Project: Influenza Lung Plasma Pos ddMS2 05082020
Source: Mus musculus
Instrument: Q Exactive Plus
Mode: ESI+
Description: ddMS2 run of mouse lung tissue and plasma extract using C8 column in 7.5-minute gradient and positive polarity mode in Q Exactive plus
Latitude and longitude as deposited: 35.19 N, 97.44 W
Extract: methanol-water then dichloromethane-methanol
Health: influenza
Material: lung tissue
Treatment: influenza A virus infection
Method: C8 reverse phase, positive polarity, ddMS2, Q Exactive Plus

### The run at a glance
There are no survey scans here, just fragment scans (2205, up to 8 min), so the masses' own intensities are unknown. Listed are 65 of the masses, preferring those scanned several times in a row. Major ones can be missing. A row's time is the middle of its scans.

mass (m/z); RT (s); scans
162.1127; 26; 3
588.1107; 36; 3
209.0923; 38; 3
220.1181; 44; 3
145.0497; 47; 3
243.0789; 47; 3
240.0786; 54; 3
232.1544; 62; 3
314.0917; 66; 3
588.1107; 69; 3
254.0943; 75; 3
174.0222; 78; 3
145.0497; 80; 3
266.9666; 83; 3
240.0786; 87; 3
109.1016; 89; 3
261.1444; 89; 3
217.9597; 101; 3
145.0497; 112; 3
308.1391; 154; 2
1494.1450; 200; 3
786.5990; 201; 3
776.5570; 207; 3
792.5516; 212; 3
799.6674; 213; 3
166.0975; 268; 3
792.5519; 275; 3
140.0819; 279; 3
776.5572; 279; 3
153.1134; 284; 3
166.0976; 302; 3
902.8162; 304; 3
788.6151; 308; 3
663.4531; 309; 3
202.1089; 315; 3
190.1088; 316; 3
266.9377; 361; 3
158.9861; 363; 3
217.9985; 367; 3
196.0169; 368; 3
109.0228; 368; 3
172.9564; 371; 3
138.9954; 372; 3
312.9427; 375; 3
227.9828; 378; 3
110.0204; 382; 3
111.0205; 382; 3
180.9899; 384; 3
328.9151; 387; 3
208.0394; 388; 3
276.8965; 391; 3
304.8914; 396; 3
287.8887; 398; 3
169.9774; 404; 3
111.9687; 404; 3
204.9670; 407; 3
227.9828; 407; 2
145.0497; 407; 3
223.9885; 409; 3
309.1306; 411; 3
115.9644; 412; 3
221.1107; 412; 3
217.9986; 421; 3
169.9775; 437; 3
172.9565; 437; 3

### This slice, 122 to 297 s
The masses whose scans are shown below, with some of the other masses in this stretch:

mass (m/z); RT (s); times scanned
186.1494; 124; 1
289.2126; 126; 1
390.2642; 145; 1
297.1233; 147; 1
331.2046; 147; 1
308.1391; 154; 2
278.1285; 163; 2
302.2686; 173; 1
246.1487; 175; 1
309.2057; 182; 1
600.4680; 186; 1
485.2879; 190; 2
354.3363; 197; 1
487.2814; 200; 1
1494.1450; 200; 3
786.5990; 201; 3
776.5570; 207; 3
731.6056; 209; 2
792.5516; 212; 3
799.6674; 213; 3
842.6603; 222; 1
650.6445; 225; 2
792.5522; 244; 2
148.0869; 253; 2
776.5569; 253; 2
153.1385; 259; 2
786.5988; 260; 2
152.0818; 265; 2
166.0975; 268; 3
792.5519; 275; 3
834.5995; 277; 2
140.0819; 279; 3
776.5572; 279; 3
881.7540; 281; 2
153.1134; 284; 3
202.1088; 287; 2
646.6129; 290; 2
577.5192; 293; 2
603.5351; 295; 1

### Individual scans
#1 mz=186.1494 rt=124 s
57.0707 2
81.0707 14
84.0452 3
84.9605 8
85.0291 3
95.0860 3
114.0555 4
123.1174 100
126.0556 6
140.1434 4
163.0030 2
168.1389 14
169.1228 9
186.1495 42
Level 3: related to the [M+H]+ ion of Geranic acid, CC(C)=CCCC(C)=CC(=O)O, with +H3N (+17.0265 Da). 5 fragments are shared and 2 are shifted. That gives C10H20NO2+. The scaffold is a hypothesis.
Fragment ions: 186.1495 precursor; 168.1389 C10H18NO+ loss of H2O; 140.1434 C9H18N+ loss of CH2O2; 123.1174 C9H15+ loss of CH5NO2; 95.0860 C7H11+ loss of C3H9NO2; 81.0707 C6H9+

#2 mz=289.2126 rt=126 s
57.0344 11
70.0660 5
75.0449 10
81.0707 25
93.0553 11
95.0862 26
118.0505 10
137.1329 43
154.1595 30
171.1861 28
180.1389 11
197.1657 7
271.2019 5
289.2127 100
Level 4: C14H28N2O4 | [M+H]+.
Fragment ions: 289.2127 precursor; 271.2019 C14H27N2O3+ loss of H2O; 197.1657 C11H21N2O+ loss of C3H8O3; 180.1389 C11H18NO+; 171.1861 C10H23N2+; 154.1595 C10H20N+; 137.1329 C10H17+; 118.0505 C4H8NO3+; 95.0862 C7H11+; 93.0553 C3H9O3+; 81.0707 C6H9+; 75.0449 C3H7O2+; 70.0660 C4H8N+; 57.0344 C3H5O+

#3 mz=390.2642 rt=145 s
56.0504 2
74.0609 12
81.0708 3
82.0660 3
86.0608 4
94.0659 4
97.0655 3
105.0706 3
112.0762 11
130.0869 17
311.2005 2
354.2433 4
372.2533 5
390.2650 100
The ion is C23H36NO4+. Confidence 0.97.
Fragment ions: 390.2650 precursor; 354.2433 C23H32NO2+ loss of 2 H2O; 130.0869 C6H12NO2+; 112.0762 C6H10NO+; 105.0706 C8H9+; 97.0655 C6H9O+; 94.0659 C6H8N+; 86.0608 C4H8NO+; 82.0660 C5H8N+; 81.0708 C6H9+; 74.0609 C3H8NO+; 56.0504 C3H6N+

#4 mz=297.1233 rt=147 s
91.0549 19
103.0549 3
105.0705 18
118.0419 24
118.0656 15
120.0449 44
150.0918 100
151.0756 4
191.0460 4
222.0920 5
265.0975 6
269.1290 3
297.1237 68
Tentative composition C17H17N2O3+. Confidence 0.87.
Fragment ions: 297.1237 precursor; 265.0975 C16H13N2O2+ loss of CH4O; 222.0920 C15H12NO+ loss of C2H5NO2; 191.0460 C9H7N2O3+; 150.0918 C9H12NO+; 120.0449 C7H6NO+; 118.0656 C8H8N+; 118.0419 C8H6O+•; 105.0705 C8H9+; 91.0549 C7H7+

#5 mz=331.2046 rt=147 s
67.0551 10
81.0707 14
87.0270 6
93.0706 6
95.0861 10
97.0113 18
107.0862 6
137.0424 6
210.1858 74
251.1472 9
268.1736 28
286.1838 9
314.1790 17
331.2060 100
Likely formula C16H30N2O3S ([M+H]+, ion C16H31N2O3S+). Confidence 0.83.
Fragment ions: 331.2060 precursor; 314.1790 C16H28NO3S+ loss of NH3; 268.1736 C15H26NOS+ loss of CH5NO2; 251.1472 C15H23OS+; 210.1858 C13H24NO+; 137.0424 C8H9S+; 107.0862 C8H11+; 97.0113 C5H5S+; 95.0861 C7H11+; 93.0706 C7H9+; 87.0270 C4H7S+; 81.0707 C6H9+; 67.0551 C5H7+

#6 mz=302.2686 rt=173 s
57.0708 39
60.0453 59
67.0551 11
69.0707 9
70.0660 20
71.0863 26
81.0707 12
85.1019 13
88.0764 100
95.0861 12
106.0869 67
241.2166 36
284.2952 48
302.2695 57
Likely formula C17H35NO3 ([M+H]+, ion C17H36NO3+). Confidence 0.97.
Fragment ions: 302.2695 precursor; 241.2166 C15H29O2+ loss of C2H7NO; 106.0869 C4H12NO2+; 95.0861 C7H11+; 88.0764 C4H10NO+; 85.1019 C6H13+; 81.0707 C6H9+; 71.0863 C5H11+; 70.0660 C4H8N+; 69.0707 C5H9+; 67.0551 C5H7+; 60.0453 C2H6NO+; 57.0708 C4H9+
Structure candidates for C17H35NO3 [M+H]+, most likely first: N,N-bis(2-hydroxyethyl)tridecanamide, CCCCCCCCCCCCC(=O)N(CCO)CCO (0.33); something else (0.67)

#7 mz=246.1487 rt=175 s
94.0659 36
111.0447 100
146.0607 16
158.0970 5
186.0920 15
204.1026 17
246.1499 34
Likely formula C15H19NO2 ([M+H]+, ion C15H20NO2+). Confidence 0.82.
Fragment ions: 246.1499 precursor; 204.1026 C12H14NO2+ loss of C3H6; 186.0920 C12H12NO+ loss of C3H8O; 158.0970 C11H12N+ loss of C4H8O2; 146.0607 C9H8NO+; 111.0447 C6H7O2+; 94.0659 C6H8N+

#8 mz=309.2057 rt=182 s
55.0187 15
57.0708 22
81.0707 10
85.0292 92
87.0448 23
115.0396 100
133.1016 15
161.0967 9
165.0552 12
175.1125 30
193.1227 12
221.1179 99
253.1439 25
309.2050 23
Likely formula C18H28O4 ([M+H]+, ion C18H29O4+). Confidence 0.82.
Fragment ions: 309.2050 precursor; 253.1439 C14H21O4+ loss of C4H8; 221.1179 C13H17O3+ loss of C5H12O; 193.1227 C12H17O2+; 175.1125 C12H15O+; 165.0552 C9H9O3+; 161.0967 C11H13O+; 133.1016 C10H13+; 115.0396 C5H7O3+; 87.0448 C4H7O2+; 85.0292 C4H5O2+; 81.0707 C6H9+; 57.0708 C4H9+; 55.0187 C3H3O+

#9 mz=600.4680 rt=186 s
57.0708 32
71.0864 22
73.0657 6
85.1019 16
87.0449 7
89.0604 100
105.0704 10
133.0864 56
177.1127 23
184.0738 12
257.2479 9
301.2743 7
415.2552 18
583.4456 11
The ion is C30H66NO10+. Confidence 1.00.
Fragment ions: 583.4456 C30H63O10+ loss of NH3; 415.2552 C18H39O10+; 301.2743 C18H37O3+; 257.2479 C16H33O2+; 177.1127 C8H17O4+; 133.0864 C6H13O3+; 105.0704 C8H9+; 89.0604 C4H9O2+; 87.0449 C4H7O2+; 85.1019 C6H13+; 73.0657 C4H9O+; 71.0864 C5H11+; 57.0708 C4H9+

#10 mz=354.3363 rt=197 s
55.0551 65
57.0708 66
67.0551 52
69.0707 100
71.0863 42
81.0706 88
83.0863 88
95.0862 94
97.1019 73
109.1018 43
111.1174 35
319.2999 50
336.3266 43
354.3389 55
Formula only (level 4): C22H43NO2, [M+H]+.
Fragment ions: 354.3389 precursor; 336.3266 C22H42NO+ loss of H2O; 111.1174 C8H15+; 109.1018 C8H13+; 97.1019 C7H13+; 95.0862 C7H11+; 83.0863 C6H11+; 81.0706 C6H9+; 71.0863 C5H11+; 69.0707 C5H9+; 67.0551 C5H7+; 57.0708 C4H9+; 55.0551 C4H7+

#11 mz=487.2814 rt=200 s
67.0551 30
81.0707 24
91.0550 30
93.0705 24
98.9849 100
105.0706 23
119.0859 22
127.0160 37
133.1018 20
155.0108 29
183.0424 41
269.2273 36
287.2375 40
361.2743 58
Likely formula C25H43O7P ([M+H]+, ion C25H44O7P+). Confidence 0.98. Likely class: Glycerophospholipids.
Fragment ions: 361.2743 C23H37O3+; 287.2375 C20H31O+; 269.2273 C20H29+; 183.0424 C5H12O5P+; 155.0108 C3H8O5P+; 133.1018 C10H13+; 127.0160 C2H8O4P+; 119.0859 C9H11+; 105.0706 C8H9+; 98.9849 H4O4P+; 93.0705 C7H9+; 91.0550 C7H7+; 81.0707 C6H9+; 67.0551 C5H7+
Structure candidates for C25H43O7P [M+H]+, most likely first: CCCCCC=CCC=CCC=CCC=CCCCC(=O)OCC(O)COP(=O)(O)OCC (in silico) (0.17); CCCCCC=CCC=CCC=CCC=CCCCC(=O)OC(CO)COP(=O)(O)OCC (in silico) (0.04); something else (0.79)

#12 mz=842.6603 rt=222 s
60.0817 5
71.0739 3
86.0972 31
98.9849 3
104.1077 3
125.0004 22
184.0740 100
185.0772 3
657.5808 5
phosphatidylcholine; PC 40:2; C48H92NO8P; [M+H]+.
Fragment ions: 184.0740 C5H15NO4P+; 125.0004 C2H6O4P+; 86.0972 C5H12N+; 60.0817 C3H10N+

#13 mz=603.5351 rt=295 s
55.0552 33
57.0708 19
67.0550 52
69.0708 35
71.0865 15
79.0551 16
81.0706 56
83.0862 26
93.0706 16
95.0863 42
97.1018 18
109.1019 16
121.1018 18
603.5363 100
Likely formula C39H72O5 ([M+H-H2O]+, ion C39H71O4+). Confidence 0.92.
Fragment ions: 603.5363 precursor; 121.1018 C9H13+; 109.1019 C8H13+; 97.1018 C7H13+; 95.0863 C7H11+; 93.0706 C7H9+; 83.0862 C6H11+; 81.0706 C6H9+; 79.0551 C6H7+; 71.0865 C5H11+; 69.0708 C5H9+; 67.0550 C5H7+; 57.0708 C4H9+; 55.0552 C4H7+

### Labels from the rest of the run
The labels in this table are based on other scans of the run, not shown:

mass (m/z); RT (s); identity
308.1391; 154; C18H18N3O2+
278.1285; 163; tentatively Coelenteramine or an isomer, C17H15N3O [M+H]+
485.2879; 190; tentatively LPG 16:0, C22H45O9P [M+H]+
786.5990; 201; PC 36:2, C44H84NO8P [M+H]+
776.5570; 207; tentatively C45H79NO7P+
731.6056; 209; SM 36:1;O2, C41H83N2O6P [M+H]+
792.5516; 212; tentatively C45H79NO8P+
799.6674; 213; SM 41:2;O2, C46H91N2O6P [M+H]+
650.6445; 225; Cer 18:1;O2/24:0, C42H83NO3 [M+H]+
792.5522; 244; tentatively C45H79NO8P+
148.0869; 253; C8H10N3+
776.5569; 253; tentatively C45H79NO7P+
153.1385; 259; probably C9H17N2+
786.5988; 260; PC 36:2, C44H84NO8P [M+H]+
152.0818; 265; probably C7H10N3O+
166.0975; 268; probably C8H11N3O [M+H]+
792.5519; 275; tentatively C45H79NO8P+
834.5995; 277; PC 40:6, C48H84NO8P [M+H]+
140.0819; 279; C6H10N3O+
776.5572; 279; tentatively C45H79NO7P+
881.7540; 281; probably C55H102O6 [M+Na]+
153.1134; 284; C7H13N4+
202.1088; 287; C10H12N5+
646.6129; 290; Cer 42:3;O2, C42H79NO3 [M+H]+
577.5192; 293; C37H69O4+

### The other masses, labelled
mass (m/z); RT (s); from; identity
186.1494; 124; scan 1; C10H20NO2+
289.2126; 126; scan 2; probably C14H28N2O4 [M+H]+
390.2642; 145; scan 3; C23H36NO4+
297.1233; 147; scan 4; tentatively C17H17N2O3+
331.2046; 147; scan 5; probably C16H30N2O3S [M+H]+
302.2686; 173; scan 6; probably C17H35NO3 [M+H]+
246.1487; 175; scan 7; probably C15H19NO2 [M+H]+
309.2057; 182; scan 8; probably C18H28O4 [M+H]+
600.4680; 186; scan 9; C30H66NO10+, in a PEG-type series, so probably a contaminant
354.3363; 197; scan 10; probably C22H43NO2 [M+H]+
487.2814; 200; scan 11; probably C25H43O7P [M+H]+
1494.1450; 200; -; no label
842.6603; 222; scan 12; PC 40:2, C48H92NO8P [M+H]+
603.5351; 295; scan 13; probably C39H72O5 [M+H-H2O]+